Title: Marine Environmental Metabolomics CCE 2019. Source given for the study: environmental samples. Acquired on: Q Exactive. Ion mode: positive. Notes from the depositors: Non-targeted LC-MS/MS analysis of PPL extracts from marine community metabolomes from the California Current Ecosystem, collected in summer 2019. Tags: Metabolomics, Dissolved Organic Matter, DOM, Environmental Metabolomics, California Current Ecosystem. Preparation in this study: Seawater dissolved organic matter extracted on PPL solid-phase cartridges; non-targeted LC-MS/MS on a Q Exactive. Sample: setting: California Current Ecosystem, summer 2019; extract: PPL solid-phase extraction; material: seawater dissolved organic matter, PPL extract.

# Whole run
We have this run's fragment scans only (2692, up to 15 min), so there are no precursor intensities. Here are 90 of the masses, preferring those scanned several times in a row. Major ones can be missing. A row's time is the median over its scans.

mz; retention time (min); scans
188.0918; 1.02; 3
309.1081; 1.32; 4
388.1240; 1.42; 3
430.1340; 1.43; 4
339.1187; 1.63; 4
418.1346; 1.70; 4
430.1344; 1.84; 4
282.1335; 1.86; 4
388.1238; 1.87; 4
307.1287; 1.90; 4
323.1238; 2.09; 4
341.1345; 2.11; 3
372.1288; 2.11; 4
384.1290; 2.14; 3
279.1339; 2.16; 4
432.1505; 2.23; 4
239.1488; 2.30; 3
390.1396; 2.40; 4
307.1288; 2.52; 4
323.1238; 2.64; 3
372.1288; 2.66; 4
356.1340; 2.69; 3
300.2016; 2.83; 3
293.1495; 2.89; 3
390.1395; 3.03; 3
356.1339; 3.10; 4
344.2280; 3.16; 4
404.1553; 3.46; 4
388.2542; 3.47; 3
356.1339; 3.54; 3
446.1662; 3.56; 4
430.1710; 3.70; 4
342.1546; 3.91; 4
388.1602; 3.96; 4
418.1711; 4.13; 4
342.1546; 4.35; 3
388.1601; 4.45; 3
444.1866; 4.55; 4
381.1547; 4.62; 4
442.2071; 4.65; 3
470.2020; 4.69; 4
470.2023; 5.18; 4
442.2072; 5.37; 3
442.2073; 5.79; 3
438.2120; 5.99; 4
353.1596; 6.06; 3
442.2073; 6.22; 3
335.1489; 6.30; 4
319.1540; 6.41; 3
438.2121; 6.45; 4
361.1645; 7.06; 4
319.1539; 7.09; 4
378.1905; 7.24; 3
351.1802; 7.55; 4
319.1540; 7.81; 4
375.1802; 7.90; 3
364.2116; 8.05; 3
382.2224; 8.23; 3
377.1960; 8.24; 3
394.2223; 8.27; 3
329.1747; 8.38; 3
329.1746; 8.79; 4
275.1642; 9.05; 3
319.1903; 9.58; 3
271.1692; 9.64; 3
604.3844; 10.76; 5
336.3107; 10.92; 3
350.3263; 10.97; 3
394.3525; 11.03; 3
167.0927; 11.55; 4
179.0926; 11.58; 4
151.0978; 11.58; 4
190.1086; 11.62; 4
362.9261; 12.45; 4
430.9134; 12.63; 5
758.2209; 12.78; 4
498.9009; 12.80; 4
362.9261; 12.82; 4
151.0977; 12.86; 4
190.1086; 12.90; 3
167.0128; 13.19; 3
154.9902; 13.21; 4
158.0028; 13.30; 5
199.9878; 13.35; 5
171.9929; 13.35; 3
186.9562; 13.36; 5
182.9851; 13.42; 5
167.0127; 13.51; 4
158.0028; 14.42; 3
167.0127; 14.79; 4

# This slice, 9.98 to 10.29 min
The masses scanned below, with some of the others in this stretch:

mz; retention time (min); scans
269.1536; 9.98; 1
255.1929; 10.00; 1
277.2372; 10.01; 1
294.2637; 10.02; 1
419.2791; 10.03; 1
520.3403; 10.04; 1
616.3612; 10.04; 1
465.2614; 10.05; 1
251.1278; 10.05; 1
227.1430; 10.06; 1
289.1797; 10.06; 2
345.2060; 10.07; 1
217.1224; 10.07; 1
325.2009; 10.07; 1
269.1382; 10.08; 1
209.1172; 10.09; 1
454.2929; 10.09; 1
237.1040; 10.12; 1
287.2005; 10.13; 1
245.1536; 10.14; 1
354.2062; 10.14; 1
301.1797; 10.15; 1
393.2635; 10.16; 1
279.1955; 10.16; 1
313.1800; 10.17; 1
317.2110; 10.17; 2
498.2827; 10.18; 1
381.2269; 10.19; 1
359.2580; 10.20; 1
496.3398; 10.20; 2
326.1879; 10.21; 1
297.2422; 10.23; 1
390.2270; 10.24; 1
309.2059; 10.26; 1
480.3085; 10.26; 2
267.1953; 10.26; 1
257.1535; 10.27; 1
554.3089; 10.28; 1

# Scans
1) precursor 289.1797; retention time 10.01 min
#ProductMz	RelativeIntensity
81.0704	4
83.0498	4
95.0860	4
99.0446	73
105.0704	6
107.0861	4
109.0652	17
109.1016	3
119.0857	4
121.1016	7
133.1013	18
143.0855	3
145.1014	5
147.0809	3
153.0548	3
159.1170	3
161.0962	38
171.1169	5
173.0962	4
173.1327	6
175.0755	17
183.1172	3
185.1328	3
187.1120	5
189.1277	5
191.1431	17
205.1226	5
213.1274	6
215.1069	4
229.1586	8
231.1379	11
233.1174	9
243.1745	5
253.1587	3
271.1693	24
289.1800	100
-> Ion formula C18H25O3+; adduct and structure open. (p = 1.00).
Annotated peaks: 81.0704: C6H9+ | 83.0498: C5H7O+ | 95.0860: C7H11+ loss of C11H14O3 | 99.0446: C5H7O2+ loss of C13H18O | 105.0704: C8H9+ loss of C10H16O3 | 107.0861: C8H11+ loss of C10H14O3 | 109.0652: C7H9O+ loss of C11H16O2 | 109.1016: C8H13+ loss of C10H12O3 | 119.0857: C9H11+ loss of C9H14O3 | 121.1016: C9H13+ loss of C9H12O3 | 143.0855: C11H11+ loss of C7H14O3 | 147.0809: C10H11O+ loss of C8H14O2 | 153.0548: C8H9O3+ loss of C10H16 | 159.1170: C12H15+ loss of C6H10O3 | 161.0962: C11H13O+ loss of C7H12O2 | 171.1169: C13H15+ loss of C5H10O3 | 173.1327: C13H17+ loss of C5H8O3 | 175.0755: C11H11O2+ loss of C7H14O | 185.1328: C14H17+ loss of C4H8O3 | 187.1120: C13H15O+ loss of C5H10O2 | 189.1277: C13H17O+ loss of C5H8O2 | 191.1431: C13H19O+ loss of C5H6O2 | 205.1226: C13H17O2+ loss of C5H8O | 213.1274: C15H17O+ loss of C3H8O2 | 215.1069: C14H15O2+ loss of C4H10O | 229.1586: C16H21O+ loss of C2H4O2 | 231.1379: C15H19O2+ loss of C3H6O | 233.1174: C14H17O3+ loss of C4H8 | 243.1745: C17H23O+ loss of CH2O2 | 253.1587: C18H21O+ loss of 2 H2O | 271.1693: C18H23O2+ loss of H2O | 289.1800: C18H25O3+ (precursor)

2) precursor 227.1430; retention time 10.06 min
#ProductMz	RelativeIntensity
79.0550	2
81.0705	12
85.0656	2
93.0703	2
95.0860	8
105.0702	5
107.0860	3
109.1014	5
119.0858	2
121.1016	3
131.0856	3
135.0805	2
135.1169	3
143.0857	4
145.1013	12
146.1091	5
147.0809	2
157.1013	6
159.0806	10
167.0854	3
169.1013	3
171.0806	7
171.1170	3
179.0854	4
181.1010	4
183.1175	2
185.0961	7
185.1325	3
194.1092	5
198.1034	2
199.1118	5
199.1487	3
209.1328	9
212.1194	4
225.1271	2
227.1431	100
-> Ion formula C16H19O+; adduct and structure open. (p = 1.00).
Annotated peaks: 79.0550: C6H7+ loss of C10H12O | 81.0705: C6H9+ loss of C10H10O | 85.0656: C5H9O+ loss of C11H10 | 93.0703: C7H9+ loss of C9H10O | 95.0860: C7H11+ loss of C9H8O | 105.0702: C8H9+ loss of C8H10O | 107.0860: C8H11+ loss of C8H8O | 109.1014: C8H13+ loss of C8H6O | 119.0858: C9H11+ loss of C7H8O | 121.1016: C9H13+ loss of C7H6O | 131.0856: C10H11+ loss of C6H8O | 135.0805: C9H11O+ loss of C7H8 | 135.1169: C10H15+ loss of C6H4O | 143.0857: C11H11+ loss of C5H8O | 146.1091: C11H14+• | 147.0809: C10H11O+ loss of C6H8 | 159.0806: C11H11O+ loss of C5H8 | 167.0854: C13H11+ loss of C3H8O | 169.1013: C13H13+ loss of C3H6O | 171.0806: C12H11O+ loss of C4H8 | 171.1170: C13H15+ loss of C3H4O | 179.0854: C14H11+ | 181.1010: C14H13+ loss of C2H6O | 183.1175: C14H15+ loss of C2H4O | 185.0961: C13H13O+ loss of C3H6 | 185.1325: C14H17+ loss of C2H2O | 194.1092: C15H14+• | 199.1118: C14H15O+ loss of C2H4 | 199.1487: C15H19+ loss of CO | 209.1328: C16H17+ loss of H2O | 212.1194: C15H16O+• | 227.1431: C16H19O+ (precursor)

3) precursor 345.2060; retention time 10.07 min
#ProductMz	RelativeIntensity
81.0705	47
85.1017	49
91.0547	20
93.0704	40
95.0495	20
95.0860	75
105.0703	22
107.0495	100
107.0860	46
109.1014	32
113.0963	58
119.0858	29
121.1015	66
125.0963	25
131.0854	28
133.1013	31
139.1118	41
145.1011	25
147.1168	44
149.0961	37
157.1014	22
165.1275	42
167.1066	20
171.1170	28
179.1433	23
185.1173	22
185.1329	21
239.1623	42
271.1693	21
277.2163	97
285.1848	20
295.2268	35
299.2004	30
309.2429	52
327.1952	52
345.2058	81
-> Ion formula C21H29O4+; adduct and structure open. (p = 1.00).
Annotated peaks: 81.0705: C6H9+ | 85.1017: C6H13+ | 91.0547: C7H7+ | 93.0704: C7H9+ | 95.0495: C6H7O+ | 95.0860: C7H11+ | 105.0703: C8H9+ | 107.0495: C7H7O+ | 107.0860: C8H11+ | 109.1014: C8H13+ | 113.0963: C7H13O+ | 119.0858: C9H11+ | 121.1015: C9H13+ | 125.0963: C8H13O+ | 131.0854: C10H11+ | 139.1118: C9H15O+ | 147.1168: C11H15+ loss of C10H14O4 | 149.0961: C10H13O+ loss of C11H16O3 | 165.1275: C11H17O+ loss of C10H12O3 | 167.1066: C10H15O2+ loss of C11H14O2 | 171.1170: C13H15+ loss of C8H14O4 | 179.1433: C12H19O+ loss of C9H10O3 | 185.1173: C10H17O3+ loss of C11H12O | 185.1329: C14H17+ loss of C7H12O4 | 271.1693: C18H23O2+ loss of C3H6O2 | 285.1848: C19H25O2+ loss of C2H4O2 | 299.2004: C20H27O2+ loss of CH2O2 | 327.1952: C21H27O3+ loss of H2O | 345.2058: C21H29O4+ (precursor)

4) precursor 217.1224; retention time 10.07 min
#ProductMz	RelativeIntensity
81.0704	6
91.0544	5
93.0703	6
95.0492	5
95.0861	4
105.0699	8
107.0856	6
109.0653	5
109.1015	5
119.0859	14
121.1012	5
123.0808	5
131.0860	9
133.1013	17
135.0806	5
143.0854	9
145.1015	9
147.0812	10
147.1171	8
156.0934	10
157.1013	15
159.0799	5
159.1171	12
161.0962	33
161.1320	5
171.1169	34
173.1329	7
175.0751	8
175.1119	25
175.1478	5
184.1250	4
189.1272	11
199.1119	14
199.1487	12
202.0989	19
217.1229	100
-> Ion formula C14H17O2+; adduct and structure open. (p = 1.00).
Annotated peaks: 81.0704: C6H9+ loss of C8H8O2 | 91.0544: C7H7+ loss of C7H10O2 | 93.0703: C7H9+ loss of C7H8O2 | 95.0492: C6H7O+ loss of C8H10O | 95.0861: C7H11+ loss of C7H6O2 | 105.0699: C8H9+ loss of C6H8O2 | 107.0856: C8H11+ loss of C6H6O2 | 109.0653: C7H9O+ loss of C7H8O | 109.1015: C8H13+ loss of C6H4O2 | 119.0859: C9H11+ loss of C5H6O2 | 121.1012: C9H13+ loss of C5H4O2 | 123.0808: C8H11O+ loss of C6H6O | 131.0860: C10H11+ loss of C4H6O2 | 135.0806: C9H11O+ loss of C5H6O | 143.0854: C11H11+ loss of C3H6O2 | 147.0812: C10H11O+ loss of C4H6O | 147.1171: C11H15+ loss of C3H2O2 | 156.0934: C12H12+• | 159.1171: C12H15+ loss of C2H2O2 | 161.0962: C11H13O+ loss of C3H4O | 161.1320: C12H17+ loss of C2O2 | 171.1169: C13H15+ loss of CH2O2 | 173.1329: C13H17+ loss of CO2 | 175.0751: C11H11O2+ loss of C3H6 | 175.1119: C12H15O+ loss of C2H2O | 189.1272: C13H17O+ loss of CO | 199.1119: C14H15O+ loss of H2O | 202.0989: C13H14O2+• | 217.1229: C14H17O2+ (precursor)

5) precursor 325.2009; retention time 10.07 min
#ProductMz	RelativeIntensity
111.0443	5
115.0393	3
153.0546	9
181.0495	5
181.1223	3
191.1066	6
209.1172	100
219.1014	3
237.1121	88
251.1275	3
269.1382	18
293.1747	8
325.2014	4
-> Likely formula C18H28O5 ([M+H]+, ion C18H29O5+). (p = 0.84).
Annotated peaks: 111.0443: C6H7O2+ | 153.0546: C8H9O3+ loss of C10H20O2 | 181.0495: C9H9O4+ loss of C9H20O | 191.1066: C12H15O2+ loss of C6H14O3 | 209.1172: C12H17O3+ loss of C6H12O2 | 237.1121: C13H17O4+ loss of C5H12O | 269.1382: C14H21O5+ loss of C4H8 | 293.1747: C17H25O4+ loss of CH4O | 325.2014: C18H29O5+ (precursor)

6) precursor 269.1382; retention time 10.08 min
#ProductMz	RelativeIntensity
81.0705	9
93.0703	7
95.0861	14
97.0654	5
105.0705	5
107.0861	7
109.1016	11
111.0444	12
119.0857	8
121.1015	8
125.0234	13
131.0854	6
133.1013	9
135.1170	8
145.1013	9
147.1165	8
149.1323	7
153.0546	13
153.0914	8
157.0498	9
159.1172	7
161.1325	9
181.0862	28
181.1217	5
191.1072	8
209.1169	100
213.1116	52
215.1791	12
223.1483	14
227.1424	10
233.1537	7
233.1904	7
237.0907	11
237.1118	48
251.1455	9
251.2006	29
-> Likely formula C14H20O5 ([M+H]+, ion C14H21O5+). (p = 0.94).
Annotated peaks: 81.0705: C6H9+ loss of C8H12O5 | 93.0703: C7H9+ loss of C7H12O5 | 95.0861: C7H11+ loss of C7H10O5 | 97.0654: C6H9O+ loss of C8H12O4 | 105.0705: C8H9+ loss of C6H12O5 | 107.0861: C8H11+ loss of C6H10O5 | 109.1016: C8H13+ loss of C6H8O5 | 111.0444: C6H7O2+ loss of C8H14O3 | 119.0857: C9H11+ loss of C5H10O5 | 121.1015: C9H13+ loss of C5H8O5 | 125.0234: C6H5O3+ loss of C8H16O2 | 131.0854: C10H11+ loss of C4H10O5 | 135.1170: C10H15+ loss of C4H6O5 | 147.1165: C11H15+ loss of C3H6O5 | 149.1323: C11H17+ loss of C3H4O5 | 153.0546: C8H9O3+ loss of C6H12O2 | 153.0914: C9H13O2+ loss of C5H8O3 | 157.0498: C7H9O4+ loss of C7H12O | 159.1172: C12H15+ loss of C2H6O5 | 161.1325: C12H17+ loss of C2H4O5 | 181.0862: C10H13O3+ loss of C4H8O2 | 191.1072: C12H15O2+ loss of C2H6O3 | 209.1169: C12H17O3+ loss of C2H4O2 | 237.1118: C13H17O4+ loss of CH4O

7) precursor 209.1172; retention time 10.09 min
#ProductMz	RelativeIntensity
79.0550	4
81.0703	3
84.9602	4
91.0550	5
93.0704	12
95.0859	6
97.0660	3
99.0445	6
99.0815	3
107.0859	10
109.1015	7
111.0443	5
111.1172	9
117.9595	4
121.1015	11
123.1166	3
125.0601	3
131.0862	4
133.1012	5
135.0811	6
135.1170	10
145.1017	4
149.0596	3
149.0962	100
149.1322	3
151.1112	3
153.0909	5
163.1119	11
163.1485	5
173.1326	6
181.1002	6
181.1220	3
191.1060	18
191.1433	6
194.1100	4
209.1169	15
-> Ion formula C12H17O3+; adduct and structure open. (p = 1.00).
Annotated peaks: 79.0550: C6H7+ loss of C6H10O3 | 91.0550: C7H7+ loss of C5H10O3 | 93.0704: C7H9+ loss of C5H8O3 | 95.0859: C7H11+ loss of C5H6O3 | 99.0445: C5H7O2+ loss of C7H10O | 107.0859: C8H11+ loss of C4H6O3 | 109.1015: C8H13+ loss of C4H4O3 | 111.0443: C6H7O2+ loss of C6H10O | 111.1172: C8H15+ loss of C4H2O3 | 121.1015: C9H13+ loss of C3H4O3 | 135.0811: C9H11O+ loss of C3H6O2 | 135.1170: C10H15+ loss of C2H2O3 | 149.0962: C10H13O+ loss of C2H4O2 | 153.0909: C9H13O2+ loss of C3H4O | 163.1119: C11H15O+ loss of CH2O2 | 209.1169: C12H17O3+ (precursor)

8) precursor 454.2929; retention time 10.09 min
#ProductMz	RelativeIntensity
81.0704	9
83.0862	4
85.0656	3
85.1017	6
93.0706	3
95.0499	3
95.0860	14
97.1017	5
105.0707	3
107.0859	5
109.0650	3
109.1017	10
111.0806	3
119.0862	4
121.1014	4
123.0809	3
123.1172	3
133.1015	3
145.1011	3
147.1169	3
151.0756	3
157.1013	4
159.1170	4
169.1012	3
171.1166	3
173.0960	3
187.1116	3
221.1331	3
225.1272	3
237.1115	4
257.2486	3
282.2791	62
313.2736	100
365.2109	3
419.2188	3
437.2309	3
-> [M+H]+ of LPE 16:0, C21H44NO7P (rule-based lipid annotation).
Annotated peaks: 81.0704: C6H9+ | 83.0862: C6H11+ | 85.1017: C6H13+ | 95.0860: C7H11+ | 97.1017: C7H13+ | 107.0859: C8H11+ | 109.1017: C8H13+ | 119.0862: C9H11+ | 121.1014: C9H13+ | 282.2791: C18H36NO+ loss of C3H9O6P | 313.2736: C19H37O3+ loss of C2H8NO4P

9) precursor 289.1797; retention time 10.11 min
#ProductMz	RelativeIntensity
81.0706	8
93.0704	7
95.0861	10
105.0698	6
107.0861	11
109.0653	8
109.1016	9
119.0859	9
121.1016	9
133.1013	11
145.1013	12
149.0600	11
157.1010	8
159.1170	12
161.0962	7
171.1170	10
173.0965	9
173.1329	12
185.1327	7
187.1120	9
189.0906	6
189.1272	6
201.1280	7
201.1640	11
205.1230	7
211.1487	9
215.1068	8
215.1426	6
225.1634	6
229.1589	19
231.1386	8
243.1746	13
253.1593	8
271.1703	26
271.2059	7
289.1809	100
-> Ion formula C18H25O3+; adduct and structure open. (p = 0.99).
Annotated peaks: 81.0706: C6H9+ | 93.0704: C7H9+ loss of C11H16O3 | 95.0861: C7H11+ loss of C11H14O3 | 105.0698: C8H9+ loss of C10H16O3 | 107.0861: C8H11+ loss of C10H14O3 | 109.0653: C7H9O+ loss of C11H16O2 | 109.1016: C8H13+ loss of C10H12O3 | 119.0859: C9H11+ loss of C9H14O3 | 121.1016: C9H13+ loss of C9H12O3 | 149.0600: C9H9O2+ loss of C9H16O | 159.1170: C12H15+ loss of C6H10O3 | 161.0962: C11H13O+ loss of C7H12O2 | 171.1170: C13H15+ loss of C5H10O3 | 173.1329: C13H17+ loss of C5H8O3 | 185.1327: C14H17+ loss of C4H8O3 | 187.1120: C13H15O+ loss of C5H10O2 | 189.0906: C12H13O2+ loss of C6H12O | 189.1272: C13H17O+ loss of C5H8O2 | 201.1280: C14H17O+ loss of C4H8O2 | 201.1640: C15H21+ loss of C3H4O3 | 205.1230: C13H17O2+ loss of C5H8O | 211.1487: C16H19+ loss of C2H6O3 | 215.1068: C14H15O2+ loss of C4H10O | 225.1634: C17H21+ loss of CH2O2 + H2O | 229.1589: C16H21O+ loss of C2H4O2 | 231.1386: C15H19O2+ loss of C3H6O | 243.1746: C17H23O+ loss of CH2O2 | 253.1593: C18H21O+ loss of 2 H2O | 271.1703: C18H23O2+ loss of H2O | 289.1809: C18H25O3+ (precursor)
Candidates for C18H24O3 [M+H]+, with the chance of each: CC(=O)C=CC=C(C)C=CC1=C(C)C(=O)C(O)CC1(C)C: 0.15 | none of these: 0.85

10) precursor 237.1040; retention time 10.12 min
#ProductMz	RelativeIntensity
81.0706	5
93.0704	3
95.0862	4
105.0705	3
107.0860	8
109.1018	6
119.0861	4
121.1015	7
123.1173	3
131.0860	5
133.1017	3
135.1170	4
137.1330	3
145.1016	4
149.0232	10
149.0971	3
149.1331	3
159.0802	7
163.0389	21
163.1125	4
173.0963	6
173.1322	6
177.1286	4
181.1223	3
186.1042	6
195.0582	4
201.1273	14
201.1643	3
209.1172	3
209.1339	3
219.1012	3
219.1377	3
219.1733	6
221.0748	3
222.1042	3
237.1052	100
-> Precursor loses HCl to 201.1273, C3H6 to 195.0582. By mass alone: 163.1125 C11H15O+, 149.1331 C11H17+, 149.0971 C10H13O+, 137.1330 C10H17+, 135.1170 C10H15+, 131.0860 C10H11+, 123.1173 C9H15+, 121.1015 C9H13+, 119.0861 C9H11+, 109.1018 C8H13+, 107.0860 C8H11+, 105.0705 C8H9+, 95.0862 C7H11+, 93.0704 C7H9+, 81.0706 C6H9+.

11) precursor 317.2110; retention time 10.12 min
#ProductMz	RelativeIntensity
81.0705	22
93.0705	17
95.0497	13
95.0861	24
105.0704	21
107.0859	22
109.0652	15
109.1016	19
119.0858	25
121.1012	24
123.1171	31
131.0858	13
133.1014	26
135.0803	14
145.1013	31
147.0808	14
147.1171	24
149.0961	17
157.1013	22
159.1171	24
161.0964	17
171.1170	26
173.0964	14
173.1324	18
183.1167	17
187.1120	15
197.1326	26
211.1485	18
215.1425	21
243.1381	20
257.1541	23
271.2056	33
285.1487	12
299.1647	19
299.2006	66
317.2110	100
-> Ion formula C20H29O3+; adduct and structure open. (p = 1.00).
Annotated peaks: 81.0705: C6H9+ | 93.0705: C7H9+ | 95.0497: C6H7O+ | 95.0861: C7H11+ | 105.0704: C8H9+ | 107.0859: C8H11+ | 109.0652: C7H9O+ | 109.1016: C8H13+ | 119.0858: C9H11+ loss of C11H18O3 | 121.1012: C9H13+ loss of C11H16O3 | 123.1171: C9H15+ loss of C11H14O3 | 131.0858: C10H11+ loss of C10H18O3 | 135.0803: C9H11O+ loss of C11H18O2 | 147.0808: C10H11O+ loss of C10H18O2 | 147.1171: C11H15+ loss of C9H14O3 | 149.0961: C10H13O+ loss of C10H16O2 | 159.1171: C12H15+ loss of C8H14O3 | 161.0964: C11H13O+ loss of C9H16O2 | 171.1170: C13H15+ loss of C7H14O3 | 173.1324: C13H17+ loss of C7H12O3 | 183.1167: C14H15+ loss of C6H14O3 | 187.1120: C13H15O+ loss of C7H14O2 | 197.1326: C15H17+ loss of C5H12O3 | 211.1485: C16H19+ loss of C4H10O3 | 243.1381: C16H19O2+ loss of C4H10O | 257.1541: C17H21O2+ loss of C3H8O | 271.2056: C19H27O+ loss of CH2O2 | 299.2006: C20H27O2+ loss of H2O | 317.2110: C20H29O3+ (precursor)

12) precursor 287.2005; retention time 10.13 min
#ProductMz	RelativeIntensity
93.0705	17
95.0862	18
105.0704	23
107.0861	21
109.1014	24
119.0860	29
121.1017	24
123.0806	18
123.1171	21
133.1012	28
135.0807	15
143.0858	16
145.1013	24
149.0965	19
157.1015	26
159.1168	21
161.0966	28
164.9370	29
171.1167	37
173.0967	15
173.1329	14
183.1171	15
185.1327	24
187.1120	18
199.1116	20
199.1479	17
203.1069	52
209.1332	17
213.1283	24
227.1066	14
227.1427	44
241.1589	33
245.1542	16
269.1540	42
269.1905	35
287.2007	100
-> Ion formula C19H27O2+; adduct and structure open. (p = 1.00).
Annotated peaks: 93.0705: C7H9+ loss of C12H18O2 | 95.0862: C7H11+ loss of C12H16O2 | 105.0704: C8H9+ loss of C11H18O2 | 107.0861: C8H11+ loss of C11H16O2 | 109.1014: C8H13+ loss of C11H14O2 | 119.0860: C9H11+ loss of C10H16O2 | 121.1017: C9H13+ loss of C10H14O2 | 123.0806: C8H11O+ loss of C11H16O | 123.1171: C9H15+ loss of C10H12O2 | 135.0807: C9H11O+ loss of C10H16O | 143.0858: C11H11+ loss of C8H16O2 | 149.0965: C10H13O+ loss of C9H14O | 159.1168: C12H15+ loss of C7H12O2 | 161.0966: C11H13O+ loss of C8H14O | 171.1167: C13H15+ loss of C6H12O2 | 173.1329: C13H17+ loss of C6H10O2 | 183.1171: C14H15+ loss of C5H12O2 | 185.1327: C14H17+ loss of C5H10O2 | 187.1120: C13H15O+ loss of C6H12O | 199.1116: C14H15O+ loss of C5H12O | 199.1479: C15H19+ loss of C4H8O2 | 203.1069: C13H15O2+ loss of C6H12 | 209.1332: C16H17+ | 213.1283: C15H17O+ loss of C4H10O | 227.1427: C16H19O+ loss of C3H8O | 241.1589: C17H21O+ loss of C2H6O | 245.1542: C16H21O2+ loss of C3H6 | 269.1905: C19H25O+ loss of H2O | 287.2007: C19H27O2+ (precursor)

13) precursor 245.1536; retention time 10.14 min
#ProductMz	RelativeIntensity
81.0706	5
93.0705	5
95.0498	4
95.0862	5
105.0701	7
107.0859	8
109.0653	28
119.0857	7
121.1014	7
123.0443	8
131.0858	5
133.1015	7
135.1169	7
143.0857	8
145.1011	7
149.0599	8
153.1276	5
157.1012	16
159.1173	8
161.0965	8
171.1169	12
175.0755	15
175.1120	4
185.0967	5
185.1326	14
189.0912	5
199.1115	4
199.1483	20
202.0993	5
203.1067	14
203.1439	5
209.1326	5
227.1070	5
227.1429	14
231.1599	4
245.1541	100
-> Ion formula C16H21O2+; adduct and structure open. (p = 1.00).
Annotated peaks: 81.0706: C6H9+ loss of C10H12O2 | 93.0705: C7H9+ loss of C9H12O2 | 95.0498: C6H7O+ loss of C10H14O | 95.0862: C7H11+ loss of C9H10O2 | 105.0701: C8H9+ loss of C8H12O2 | 107.0859: C8H11+ loss of C8H10O2 | 109.0653: C7H9O+ loss of C9H12O | 119.0857: C9H11+ loss of C7H10O2 | 121.1014: C9H13+ loss of C7H8O2 | 123.0443: C7H7O2+ loss of C9H14 | 131.0858: C10H11+ loss of C6H10O2 | 135.1169: C10H15+ loss of C6H6O2 | 143.0857: C11H11+ loss of C5H10O2 | 149.0599: C9H9O2+ loss of C7H12 | 153.1276: C10H17O+ loss of C6H4O | 159.1173: C12H15+ loss of C4H6O2 | 161.0965: C11H13O+ loss of C5H8O | 171.1169: C13H15+ loss of C3H6O2 | 175.0755: C11H11O2+ loss of C5H10 | 175.1120: C12H15O+ loss of C4H6O | 185.0967: C13H13O+ loss of C3H8O | 185.1326: C14H17+ loss of C2H4O2 | 189.0912: C12H13O2+ loss of C4H8 | 199.1115: C14H15O+ loss of C2H6O | 199.1483: C15H19+ loss of CH2O2 | 202.0993: C13H14O2+• | 203.1067: C13H15O2+ loss of C3H6 | 203.1439: C14H19O+ loss of C2H2O | 209.1326: C16H17+ loss of 2 H2O | 227.1429: C16H19O+ loss of H2O | 245.1541: C16H21O2+ (precursor)

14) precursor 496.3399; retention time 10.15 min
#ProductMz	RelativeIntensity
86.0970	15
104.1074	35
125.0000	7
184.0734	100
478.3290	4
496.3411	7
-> LPC 16:0, C24H50NO7P, [M+H]+; lysophosphatidylcholine by its class-specific fragments.
Annotated peaks: 86.0970: C5H12N+ | 104.1074: C5H14NO+ | 125.0000: C2H6O4P+ | 184.0734: C5H15NO4P+ | 496.3411: C24H51NO7P+ (precursor)

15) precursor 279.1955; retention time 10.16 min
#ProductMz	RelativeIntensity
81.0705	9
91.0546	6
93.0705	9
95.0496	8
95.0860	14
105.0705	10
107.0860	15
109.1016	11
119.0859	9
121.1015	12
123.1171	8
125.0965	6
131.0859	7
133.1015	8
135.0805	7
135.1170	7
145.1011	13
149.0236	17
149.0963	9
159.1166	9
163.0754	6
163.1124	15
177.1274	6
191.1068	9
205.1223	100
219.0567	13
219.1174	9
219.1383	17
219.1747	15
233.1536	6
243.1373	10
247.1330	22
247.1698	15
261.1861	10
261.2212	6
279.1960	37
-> Ion formula C17H27O3+; adduct and structure open. (p = 1.00).
Annotated peaks: 81.0705: C6H9+ loss of C11H18O3 | 91.0546: C7H7+ loss of C10H20O3 | 93.0705: C7H9+ loss of C10H18O3 | 95.0496: C6H7O+ loss of C11H20O2 | 95.0860: C7H11+ loss of C10H16O3 | 105.0705: C8H9+ loss of C9H18O3 | 107.0860: C8H11+ loss of C9H16O3 | 109.1016: C8H13+ loss of C9H14O3 | 119.0859: C9H11+ loss of C8H16O3 | 121.1015: C9H13+ loss of C8H14O3 | 123.1171: C9H15+ loss of C8H12O3 | 125.0965: C8H13O+ loss of C9H14O2 | 131.0859: C10H11+ loss of C7H16O3 | 135.0805: C9H11O+ loss of C8H16O2 | 135.1170: C10H15+ loss of C7H12O3 | 149.0963: C10H13O+ loss of C7H14O2 | 159.1166: C12H15+ loss of C5H12O3 | 163.0754: C10H11O2+ loss of C7H16O | 163.1124: C11H15O+ loss of C6H12O2 | 177.1274: C12H17O+ loss of C5H10O2 | 191.1068: C12H15O2+ loss of C5H12O | 205.1223: C13H17O2+ loss of C4H10O | 219.1383: C14H19O2+ loss of C3H8O | 219.1747: C15H23O+ loss of C2H4O2 | 233.1536: C15H21O2+ loss of C2H6O | 247.1698: C16H23O2+ loss of CH4O | 261.1861: C17H25O2+ loss of H2O | 279.1960: C17H27O3+ (precursor)

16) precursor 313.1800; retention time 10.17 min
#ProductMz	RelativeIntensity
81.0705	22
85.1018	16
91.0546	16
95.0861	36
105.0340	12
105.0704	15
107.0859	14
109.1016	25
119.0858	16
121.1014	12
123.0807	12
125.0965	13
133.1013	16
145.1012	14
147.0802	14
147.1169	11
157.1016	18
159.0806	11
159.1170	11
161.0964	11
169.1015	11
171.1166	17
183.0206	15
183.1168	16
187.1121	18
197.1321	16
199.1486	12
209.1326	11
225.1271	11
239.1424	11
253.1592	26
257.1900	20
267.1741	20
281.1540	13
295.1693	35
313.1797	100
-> Ion formula C20H25O3+; adduct and structure open. (p = 1.00).
Annotated peaks: 81.0705: C6H9+ | 85.1018: C6H13+ | 91.0546: C7H7+ | 95.0861: C7H11+ | 105.0340: C7H5O+ | 105.0704: C8H9+ | 107.0859: C8H11+ | 109.1016: C8H13+ | 119.0858: C9H11+ loss of C11H14O3 | 121.1014: C9H13+ loss of C11H12O3 | 123.0807: C8H11O+ loss of C12H14O2 | 125.0965: C8H13O+ loss of C12H12O2 | 147.0802: C10H11O+ loss of C10H14O2 | 147.1169: C11H15+ loss of C9H10O3 | 159.0806: C11H11O+ loss of C9H14O2 | 159.1170: C12H15+ loss of C8H10O3 | 161.0964: C11H13O+ loss of C9H12O2 | 169.1015: C13H13+ loss of C7H12O3 | 171.1166: C13H15+ loss of C7H10O3 | 183.1168: C14H15+ loss of C6H10O3 | 187.1121: C13H15O+ loss of C7H10O2 | 197.1321: C15H17+ loss of C5H8O3 | 199.1486: C15H19+ loss of C5H6O3 | 209.1326: C16H17+ loss of C4H8O3 | 225.1271: C16H17O+ loss of C4H8O2 | 253.1592: C18H21O+ loss of C2H4O2 | 257.1900: C18H25O+ loss of C2O2 | 267.1741: C19H23O+ loss of CH2O2 | 281.1540: C19H21O2+ loss of CH4O | 295.1693: C20H23O2+ loss of H2O | 313.1797: C20H25O3+ (precursor)

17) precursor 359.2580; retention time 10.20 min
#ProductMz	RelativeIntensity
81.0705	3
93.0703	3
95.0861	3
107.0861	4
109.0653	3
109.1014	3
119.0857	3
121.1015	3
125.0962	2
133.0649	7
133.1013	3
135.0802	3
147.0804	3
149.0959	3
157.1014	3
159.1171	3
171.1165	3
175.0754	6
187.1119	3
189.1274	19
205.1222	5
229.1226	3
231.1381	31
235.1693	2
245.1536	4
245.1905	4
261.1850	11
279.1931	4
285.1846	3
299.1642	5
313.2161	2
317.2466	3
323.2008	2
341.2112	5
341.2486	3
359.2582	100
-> Ion formula C23H35O3+; adduct and structure open. (p = 0.99).
Annotated peaks: 81.0705: C6H9+ | 93.0703: C7H9+ | 95.0861: C7H11+ | 107.0861: C8H11+ | 109.0653: C7H9O+ | 109.1014: C8H13+ | 119.0857: C9H11+ | 121.1015: C9H13+ | 125.0962: C8H13O+ | 133.0649: C9H9O+ | 135.0802: C9H11O+ | 147.0804: C10H11O+ | 149.0959: C10H13O+ | 159.1171: C12H15+ | 171.1165: C13H15+ loss of C10H20O3 | 175.0754: C11H11O2+ loss of C12H24O | 187.1119: C13H15O+ loss of C10H20O2 | 189.1274: C13H17O+ loss of C10H18O2 | 205.1222: C13H17O2+ loss of C10H18O | 229.1226: C15H17O2+ loss of C8H18O | 231.1381: C15H19O2+ loss of C8H16O | 235.1693: C15H23O2+ loss of C8H12O | 245.1536: C16H21O2+ loss of C7H14O | 245.1905: C17H25O+ loss of C6H10O2 | 261.1850: C17H25O2+ loss of C6H10O | 285.1846: C19H25O2+ loss of C4H10O | 313.2161: C21H29O2+ loss of C2H6O | 341.2486: C23H33O2+ loss of H2O | 359.2582: C23H35O3+ (precursor)

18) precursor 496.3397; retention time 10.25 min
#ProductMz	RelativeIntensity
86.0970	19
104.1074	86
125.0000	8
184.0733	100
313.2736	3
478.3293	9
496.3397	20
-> Fragments are those of a lysophosphatidylcholine. Mass fits LPC 16:0, C24H50NO7P, as [M+H]+.
Annotated peaks: 86.0970: C5H12N+ | 104.1074: C5H14NO+ | 125.0000: C2H6O4P+ | 184.0733: C5H15NO4P+ | 478.3293: C24H49NO6P+ loss of H2O | 496.3397: C24H51NO7P+ (precursor)

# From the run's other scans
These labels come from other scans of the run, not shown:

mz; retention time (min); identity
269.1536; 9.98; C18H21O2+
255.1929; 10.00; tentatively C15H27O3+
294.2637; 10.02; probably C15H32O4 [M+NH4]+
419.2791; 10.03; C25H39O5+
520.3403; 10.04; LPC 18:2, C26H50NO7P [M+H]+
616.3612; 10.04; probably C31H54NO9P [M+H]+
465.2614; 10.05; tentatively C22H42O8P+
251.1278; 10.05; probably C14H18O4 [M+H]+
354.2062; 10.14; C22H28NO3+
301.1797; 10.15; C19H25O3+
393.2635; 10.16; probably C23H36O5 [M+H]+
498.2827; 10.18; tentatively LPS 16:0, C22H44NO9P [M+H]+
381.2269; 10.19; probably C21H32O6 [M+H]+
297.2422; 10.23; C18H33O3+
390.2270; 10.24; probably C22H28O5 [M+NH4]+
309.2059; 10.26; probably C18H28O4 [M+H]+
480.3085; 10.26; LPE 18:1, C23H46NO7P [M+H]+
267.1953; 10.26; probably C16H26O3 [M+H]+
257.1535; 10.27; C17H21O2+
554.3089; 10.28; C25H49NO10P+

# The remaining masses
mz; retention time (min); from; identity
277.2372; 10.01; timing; probably [M+H]+ of the molecule that gives 294.2637 (C15H32O4)
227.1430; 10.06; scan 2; C16H19O+
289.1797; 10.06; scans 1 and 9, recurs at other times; C18H25O3+ (perhaps background, or a peak's tail)
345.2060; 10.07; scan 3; C21H29O4+
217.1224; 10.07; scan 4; C14H17O2+
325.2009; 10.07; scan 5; probably C18H28O5 [M+H]+
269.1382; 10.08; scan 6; probably C14H20O5 [M+H]+
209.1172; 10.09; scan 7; C12H17O3+
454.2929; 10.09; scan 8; LPE 16:0, C21H44NO7P [M+H]+
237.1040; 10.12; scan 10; unknown
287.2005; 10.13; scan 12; C19H27O2+
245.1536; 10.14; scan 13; C16H21O2+
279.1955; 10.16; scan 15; C17H27O3+
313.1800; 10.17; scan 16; C20H25O3+
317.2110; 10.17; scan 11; C20H29O3+
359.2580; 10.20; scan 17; C23H35O3+
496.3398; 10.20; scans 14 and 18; LPC 16:0, C24H50NO7P [M+H]+
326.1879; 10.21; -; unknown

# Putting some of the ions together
- At 10.02 min, 2 masses probably come from one molecule, C15H32O4: 294.2637 [M+NH4]+ and 277.2372 [M+H]+.